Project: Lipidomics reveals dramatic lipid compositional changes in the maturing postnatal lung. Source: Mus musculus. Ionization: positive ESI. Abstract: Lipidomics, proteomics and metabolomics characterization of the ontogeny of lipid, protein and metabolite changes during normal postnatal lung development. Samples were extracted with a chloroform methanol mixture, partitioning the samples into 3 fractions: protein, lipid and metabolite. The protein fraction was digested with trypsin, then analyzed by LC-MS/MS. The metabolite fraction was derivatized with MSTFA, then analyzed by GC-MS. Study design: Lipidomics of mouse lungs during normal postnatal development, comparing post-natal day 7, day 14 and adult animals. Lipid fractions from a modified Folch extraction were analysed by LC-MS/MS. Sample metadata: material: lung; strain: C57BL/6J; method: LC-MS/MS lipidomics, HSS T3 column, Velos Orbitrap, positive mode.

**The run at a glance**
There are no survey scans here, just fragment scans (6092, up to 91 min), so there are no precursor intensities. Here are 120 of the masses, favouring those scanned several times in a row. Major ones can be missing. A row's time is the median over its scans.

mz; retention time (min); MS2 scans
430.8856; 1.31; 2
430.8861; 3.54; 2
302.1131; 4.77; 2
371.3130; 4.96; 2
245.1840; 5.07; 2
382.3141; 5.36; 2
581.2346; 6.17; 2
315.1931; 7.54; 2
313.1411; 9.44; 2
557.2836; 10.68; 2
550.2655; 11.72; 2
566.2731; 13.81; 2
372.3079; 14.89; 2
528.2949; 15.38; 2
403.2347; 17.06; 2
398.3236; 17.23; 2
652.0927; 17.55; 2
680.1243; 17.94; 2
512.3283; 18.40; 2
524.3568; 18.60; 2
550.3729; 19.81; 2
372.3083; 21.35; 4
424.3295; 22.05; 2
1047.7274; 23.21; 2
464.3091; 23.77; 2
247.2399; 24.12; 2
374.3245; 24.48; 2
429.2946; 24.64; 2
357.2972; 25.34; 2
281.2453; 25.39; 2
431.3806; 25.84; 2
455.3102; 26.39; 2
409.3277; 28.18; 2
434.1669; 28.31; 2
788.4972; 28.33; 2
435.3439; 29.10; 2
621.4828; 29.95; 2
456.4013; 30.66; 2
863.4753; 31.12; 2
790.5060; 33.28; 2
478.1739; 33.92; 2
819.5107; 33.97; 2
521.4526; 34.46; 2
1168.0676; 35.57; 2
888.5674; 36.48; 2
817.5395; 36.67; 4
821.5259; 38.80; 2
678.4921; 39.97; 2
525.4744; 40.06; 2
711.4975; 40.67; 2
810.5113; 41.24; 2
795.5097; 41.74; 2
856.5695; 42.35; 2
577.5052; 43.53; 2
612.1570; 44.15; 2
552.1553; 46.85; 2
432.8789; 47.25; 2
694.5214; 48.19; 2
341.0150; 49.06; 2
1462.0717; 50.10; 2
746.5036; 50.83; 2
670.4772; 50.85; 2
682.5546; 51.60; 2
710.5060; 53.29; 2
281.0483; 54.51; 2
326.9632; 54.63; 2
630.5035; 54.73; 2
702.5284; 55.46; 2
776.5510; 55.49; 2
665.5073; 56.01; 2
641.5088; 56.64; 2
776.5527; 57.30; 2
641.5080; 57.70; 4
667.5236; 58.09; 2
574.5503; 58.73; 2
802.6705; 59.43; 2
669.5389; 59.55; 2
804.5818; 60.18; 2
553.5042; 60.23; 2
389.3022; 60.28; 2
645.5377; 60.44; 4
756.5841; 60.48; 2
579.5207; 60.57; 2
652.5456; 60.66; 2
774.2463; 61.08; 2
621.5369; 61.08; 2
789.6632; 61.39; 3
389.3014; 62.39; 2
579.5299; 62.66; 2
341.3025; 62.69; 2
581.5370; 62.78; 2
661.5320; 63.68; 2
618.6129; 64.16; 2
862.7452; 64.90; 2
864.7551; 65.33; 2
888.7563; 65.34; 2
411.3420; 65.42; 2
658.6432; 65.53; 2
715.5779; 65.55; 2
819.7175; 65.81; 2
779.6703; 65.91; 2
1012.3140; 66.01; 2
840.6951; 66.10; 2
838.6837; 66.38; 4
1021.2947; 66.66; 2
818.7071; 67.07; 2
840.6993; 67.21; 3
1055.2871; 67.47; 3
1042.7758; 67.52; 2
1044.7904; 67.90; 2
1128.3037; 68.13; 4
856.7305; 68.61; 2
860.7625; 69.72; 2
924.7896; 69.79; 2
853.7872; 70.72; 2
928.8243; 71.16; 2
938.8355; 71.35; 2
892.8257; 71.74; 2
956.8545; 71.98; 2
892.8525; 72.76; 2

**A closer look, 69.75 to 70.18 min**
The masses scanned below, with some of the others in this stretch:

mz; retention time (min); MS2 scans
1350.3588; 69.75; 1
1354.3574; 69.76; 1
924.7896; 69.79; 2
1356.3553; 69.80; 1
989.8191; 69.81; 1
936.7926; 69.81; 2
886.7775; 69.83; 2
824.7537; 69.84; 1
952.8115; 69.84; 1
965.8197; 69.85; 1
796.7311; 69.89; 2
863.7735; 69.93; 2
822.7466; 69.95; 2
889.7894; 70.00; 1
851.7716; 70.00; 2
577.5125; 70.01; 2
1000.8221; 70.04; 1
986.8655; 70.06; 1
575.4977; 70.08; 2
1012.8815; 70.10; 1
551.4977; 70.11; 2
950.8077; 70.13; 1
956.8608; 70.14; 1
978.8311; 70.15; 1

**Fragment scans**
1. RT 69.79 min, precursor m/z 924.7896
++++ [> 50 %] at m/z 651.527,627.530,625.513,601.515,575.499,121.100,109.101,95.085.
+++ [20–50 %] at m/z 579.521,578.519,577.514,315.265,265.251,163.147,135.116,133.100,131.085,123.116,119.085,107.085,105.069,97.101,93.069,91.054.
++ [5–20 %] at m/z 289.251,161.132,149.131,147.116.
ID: The ion is C59H106NO6+. Class: Glycerolipids.
Annotated peaks:
  627.530 = C41H71O4+
  625.513 = C41H69O4+
  601.515 = C39H69O4+
  577.514 = C37H69O4+
  575.499 = C37H67O4+
  289.251 = C20H33O+
  265.251 = C18H33O+
  163.147 = C12H19+
  161.132 = C12H17+
  149.131 = C11H17+
  147.116 = C11H15+
  135.116 = C10H15+
  133.100 = C10H13+
  131.085 = C10H11+
  123.116 = C9H15+
  121.100 = C9H13+
  119.085 = C9H11+
  109.101 = C8H13+
  107.085 = C8H11+
  105.069 = C8H9+
  97.101 = C7H13+
  95.085 = C7H11+
  93.069 = C7H9+
  91.054 = C7H7+

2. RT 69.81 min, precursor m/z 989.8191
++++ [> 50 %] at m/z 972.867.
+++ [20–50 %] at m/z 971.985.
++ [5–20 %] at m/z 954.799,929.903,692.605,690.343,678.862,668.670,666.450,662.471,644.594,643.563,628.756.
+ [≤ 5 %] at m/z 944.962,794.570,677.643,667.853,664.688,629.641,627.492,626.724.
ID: Tentative composition C63H109N2O6+. This ion alone may not settle the call. Much of the strong signal is not assigned to this ion.

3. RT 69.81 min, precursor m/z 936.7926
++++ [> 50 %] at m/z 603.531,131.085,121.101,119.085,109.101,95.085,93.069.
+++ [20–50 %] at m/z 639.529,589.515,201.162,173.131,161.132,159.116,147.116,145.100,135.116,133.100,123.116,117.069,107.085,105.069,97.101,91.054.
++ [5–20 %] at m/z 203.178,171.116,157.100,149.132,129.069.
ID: Lipid: TG 57:7 (C60H102O6, [M+NH4]+).
Annotated peaks:
  639.529 = C42H71O4+
  603.531 = C39H71O4+
  589.515 = C38H69O4+
  203.178 = C15H23+
  201.162 = C15H21+
  173.131 = C13H17+
  171.116 = C13H15+
  161.132 = C12H17+
  159.116 = C12H15+
  157.100 = C12H13+
  149.132 = C11H17+
  147.116 = C11H15+
  145.100 = C11H13+
  135.116 = C10H15+
  133.100 = C10H13+
  131.085 = C10H11+
  129.069 = C10H9+
  123.116 = C9H15+
  121.101 = C9H13+
  119.085 = C9H11+
  117.069 = C9H9+
  109.101 = C8H13+
  107.085 = C8H11+
  105.069 = C8H9+
  97.101 = C7H13+
  95.085 = C7H11+
  93.069 = C7H9+
  91.054 = C7H7+

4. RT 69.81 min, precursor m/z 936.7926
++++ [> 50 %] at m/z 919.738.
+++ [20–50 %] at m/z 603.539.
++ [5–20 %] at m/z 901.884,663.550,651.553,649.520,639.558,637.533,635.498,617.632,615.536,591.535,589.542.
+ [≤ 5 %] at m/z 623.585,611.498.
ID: Tentative composition C60H106NO6+.

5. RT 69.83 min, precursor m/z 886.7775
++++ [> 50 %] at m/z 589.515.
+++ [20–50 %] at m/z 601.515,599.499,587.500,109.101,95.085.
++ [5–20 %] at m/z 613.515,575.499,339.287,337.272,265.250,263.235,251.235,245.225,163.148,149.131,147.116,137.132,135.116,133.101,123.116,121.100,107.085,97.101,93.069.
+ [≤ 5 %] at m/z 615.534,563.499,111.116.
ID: triacylglycerol; TG 53:4; C56H100O6; [M+NH4]+. Sum composition; the individual chains are not resolved.
Annotated peaks:
  613.515 = C40H69O4+
  601.515 = C39H69O4+
  599.499 = C39H67O4+
  589.515 = C38H69O4+
  587.500 = C38H67O4+
  575.499 = C37H67O4+
  563.499 = C36H67O4+
  339.287 = C21H39O3+
  337.272 = C21H37O3+
  265.250 = C18H33O+
  263.235 = C18H31O+
  251.235 = C17H31O+
  245.225 = C18H29+
  163.148 = C12H19+
  149.131 = C11H17+
  147.116 = C11H15+
  137.132 = C10H17+
  135.116 = C10H15+
  133.101 = C10H13+
  123.116 = C9H15+
  121.100 = C9H13+
  111.116 = C8H15+
  109.101 = C8H13+
  107.085 = C8H11+
  97.101 = C7H13+
  95.085 = C7H11+
  93.069 = C7H9+

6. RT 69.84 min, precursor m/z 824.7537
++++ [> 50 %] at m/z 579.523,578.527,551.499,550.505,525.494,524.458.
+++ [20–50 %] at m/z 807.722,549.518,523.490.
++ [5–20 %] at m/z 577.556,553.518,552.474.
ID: Tentative composition C51H100NO6+. What was isolated is the M+2 isotope of that ion.

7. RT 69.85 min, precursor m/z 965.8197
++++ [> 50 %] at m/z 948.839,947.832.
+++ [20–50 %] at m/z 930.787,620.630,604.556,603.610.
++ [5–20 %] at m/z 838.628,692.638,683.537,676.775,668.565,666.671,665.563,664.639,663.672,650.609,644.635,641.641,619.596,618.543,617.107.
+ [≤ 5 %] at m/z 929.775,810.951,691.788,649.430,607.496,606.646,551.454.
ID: Tentative composition C61H109N2O6+. This ion alone may not settle the call.

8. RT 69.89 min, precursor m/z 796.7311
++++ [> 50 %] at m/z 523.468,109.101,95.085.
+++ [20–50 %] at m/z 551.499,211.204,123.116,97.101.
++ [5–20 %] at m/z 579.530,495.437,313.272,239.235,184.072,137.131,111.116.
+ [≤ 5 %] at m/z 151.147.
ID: [M+NH4]+ of TG 46:0, C49H94O6 (rule-based lipid annotation).
Annotated peaks:
  579.530 = C37H71O4+
  551.499 = C35H67O4+
  523.468 = C33H63O4+
  495.437 = C31H59O4+
  313.272 = C19H37O3+
  239.235 = C16H31O+
  211.204 = C14H27O+
  151.147 = C11H19+
  137.131 = C10H17+
  123.116 = C9H15+
  111.116 = C8H15+
  109.101 = C8H13+
  97.101 = C7H13+
  95.085 = C7H11+

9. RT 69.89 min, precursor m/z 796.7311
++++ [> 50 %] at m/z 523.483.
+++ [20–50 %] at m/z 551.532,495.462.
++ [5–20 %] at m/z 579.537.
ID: The ion is C49H98NO6+.

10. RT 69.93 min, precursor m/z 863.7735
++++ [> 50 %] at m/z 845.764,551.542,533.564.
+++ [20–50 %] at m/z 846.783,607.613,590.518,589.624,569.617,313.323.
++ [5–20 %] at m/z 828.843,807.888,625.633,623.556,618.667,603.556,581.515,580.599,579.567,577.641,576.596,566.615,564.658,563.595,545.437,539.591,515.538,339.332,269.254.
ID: Tentative composition C53H103N2O6+. This ion alone may not settle the call.

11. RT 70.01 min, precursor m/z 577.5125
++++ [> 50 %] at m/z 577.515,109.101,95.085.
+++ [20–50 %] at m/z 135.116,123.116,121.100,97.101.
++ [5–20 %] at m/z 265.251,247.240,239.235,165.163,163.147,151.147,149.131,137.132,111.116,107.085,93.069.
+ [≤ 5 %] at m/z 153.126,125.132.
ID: Likely formula C37H70O5 ([M+H-H2O]+, ion C37H69O4+). Class: Glycerolipids.
Annotated peaks:
  577.515 = C37H69O4+ precursor
  265.251 = C18H33O+
  247.240 = C18H31+
  239.235 = C16H31O+
  165.163 = C12H21+
  163.147 = C12H19+
  153.126 = C10H17O+
  151.147 = C11H19+
  149.131 = C11H17+
  137.132 = C10H17+
  135.116 = C10H15+
  125.132 = C9H17+
  123.116 = C9H15+
  121.100 = C9H13+
  111.116 = C8H15+
  109.101 = C8H13+
  107.085 = C8H11+
  97.101 = C7H13+
  95.085 = C7H11+
  93.069 = C7H9+

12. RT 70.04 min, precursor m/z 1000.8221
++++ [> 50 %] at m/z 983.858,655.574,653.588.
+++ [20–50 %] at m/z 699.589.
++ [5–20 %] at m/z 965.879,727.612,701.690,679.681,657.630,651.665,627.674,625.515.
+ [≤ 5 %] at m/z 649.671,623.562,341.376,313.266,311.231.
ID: Tentative composition C65H110NO6+.

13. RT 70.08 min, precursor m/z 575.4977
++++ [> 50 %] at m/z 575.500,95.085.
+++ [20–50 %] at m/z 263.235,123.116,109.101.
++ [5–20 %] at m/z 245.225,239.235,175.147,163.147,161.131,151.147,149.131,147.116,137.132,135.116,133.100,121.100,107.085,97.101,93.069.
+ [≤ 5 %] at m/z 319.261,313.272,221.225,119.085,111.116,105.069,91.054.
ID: Likely formula C37H68O5 ([M+H-H2O]+, ion C37H67O4+). Class: Glycerolipids.
Annotated peaks:
  575.500 = C37H67O4+ precursor
  319.261 = C21H35O2+
  313.272 = C19H37O3+
  263.235 = C18H31O+
  245.225 = C18H29+
  239.235 = C16H31O+
  221.225 = C16H29+
  175.147 = C13H19+
  163.147 = C12H19+
  161.131 = C12H17+
  151.147 = C11H19+
  149.131 = C11H17+
  147.116 = C11H15+
  137.132 = C10H17+
  135.116 = C10H15+
  133.100 = C10H13+
  123.116 = C9H15+
  121.100 = C9H13+
  119.085 = C9H11+
  111.116 = C8H15+
  109.101 = C8H13+
  107.085 = C8H11+
  105.069 = C8H9+
  97.101 = C7H13+
  95.085 = C7H11+
  93.069 = C7H9+
  91.054 = C7H7+

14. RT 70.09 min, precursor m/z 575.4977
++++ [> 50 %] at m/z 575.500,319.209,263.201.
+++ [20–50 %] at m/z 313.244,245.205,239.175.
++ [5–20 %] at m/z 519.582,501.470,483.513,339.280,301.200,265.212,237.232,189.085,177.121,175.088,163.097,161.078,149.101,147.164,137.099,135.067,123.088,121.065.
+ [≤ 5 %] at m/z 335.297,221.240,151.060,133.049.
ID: The ion is C37H67O4+. This scan alone may not settle the call. Much of the strong signal is not assigned to this ion.

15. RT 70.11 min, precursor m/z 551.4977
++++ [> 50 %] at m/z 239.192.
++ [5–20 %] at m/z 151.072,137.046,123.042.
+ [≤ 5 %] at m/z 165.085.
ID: The ion is C35H67O4+. This scan alone may not settle the call.

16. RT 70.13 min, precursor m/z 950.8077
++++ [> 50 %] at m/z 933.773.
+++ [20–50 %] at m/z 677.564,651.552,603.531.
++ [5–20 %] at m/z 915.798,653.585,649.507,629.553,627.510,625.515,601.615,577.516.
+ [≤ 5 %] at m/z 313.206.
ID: Tentative composition C61H108NO6+.

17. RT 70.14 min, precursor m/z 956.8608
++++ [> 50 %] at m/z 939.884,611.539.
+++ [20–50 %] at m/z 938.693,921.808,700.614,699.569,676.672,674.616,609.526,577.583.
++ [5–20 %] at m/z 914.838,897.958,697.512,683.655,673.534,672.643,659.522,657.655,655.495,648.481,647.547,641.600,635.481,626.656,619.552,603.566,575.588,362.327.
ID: Tentative composition C61H114NO6+. This scan alone may not settle the call.

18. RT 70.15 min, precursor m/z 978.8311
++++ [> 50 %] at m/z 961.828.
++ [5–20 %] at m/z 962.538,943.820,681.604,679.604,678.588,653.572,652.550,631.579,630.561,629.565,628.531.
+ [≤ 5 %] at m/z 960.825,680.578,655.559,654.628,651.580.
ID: Tentative composition C63H110NO6+. What was isolated is the M+2 isotope of that ion.

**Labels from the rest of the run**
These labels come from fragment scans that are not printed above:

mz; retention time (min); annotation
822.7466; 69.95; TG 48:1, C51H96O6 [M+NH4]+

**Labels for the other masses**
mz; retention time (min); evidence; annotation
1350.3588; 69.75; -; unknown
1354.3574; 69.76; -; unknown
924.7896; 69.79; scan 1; C59H106NO6+
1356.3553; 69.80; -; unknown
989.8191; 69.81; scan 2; tentatively C63H109N2O6+ (the spectrum may be mixed)
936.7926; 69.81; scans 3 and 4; TG 57:7, C60H102O6 [M+NH4]+
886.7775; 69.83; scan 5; TG 53:4, C56H100O6 [M+NH4]+
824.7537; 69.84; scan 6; perhaps an isotope peak of C51H100NO6+
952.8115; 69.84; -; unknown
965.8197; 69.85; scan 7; tentatively C61H109N2O6+
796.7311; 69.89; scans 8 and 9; TG 46:0, C49H94O6 [M+NH4]+
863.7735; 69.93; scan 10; tentatively C53H103N2O6+
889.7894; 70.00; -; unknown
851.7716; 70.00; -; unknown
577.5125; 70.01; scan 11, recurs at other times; probably C37H70O5 [M+H-H2O]+ (perhaps background, or a peak's tail)
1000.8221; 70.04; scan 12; tentatively C65H110NO6+
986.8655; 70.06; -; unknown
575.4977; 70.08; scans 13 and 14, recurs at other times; probably C37H68O5 [M+H-H2O]+ (perhaps background, or a peak's tail)
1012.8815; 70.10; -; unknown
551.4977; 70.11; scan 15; probably C35H67O4+
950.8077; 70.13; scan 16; tentatively C61H108NO6+
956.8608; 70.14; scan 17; tentatively C61H114NO6+
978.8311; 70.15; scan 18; perhaps an isotope peak of C63H110NO6+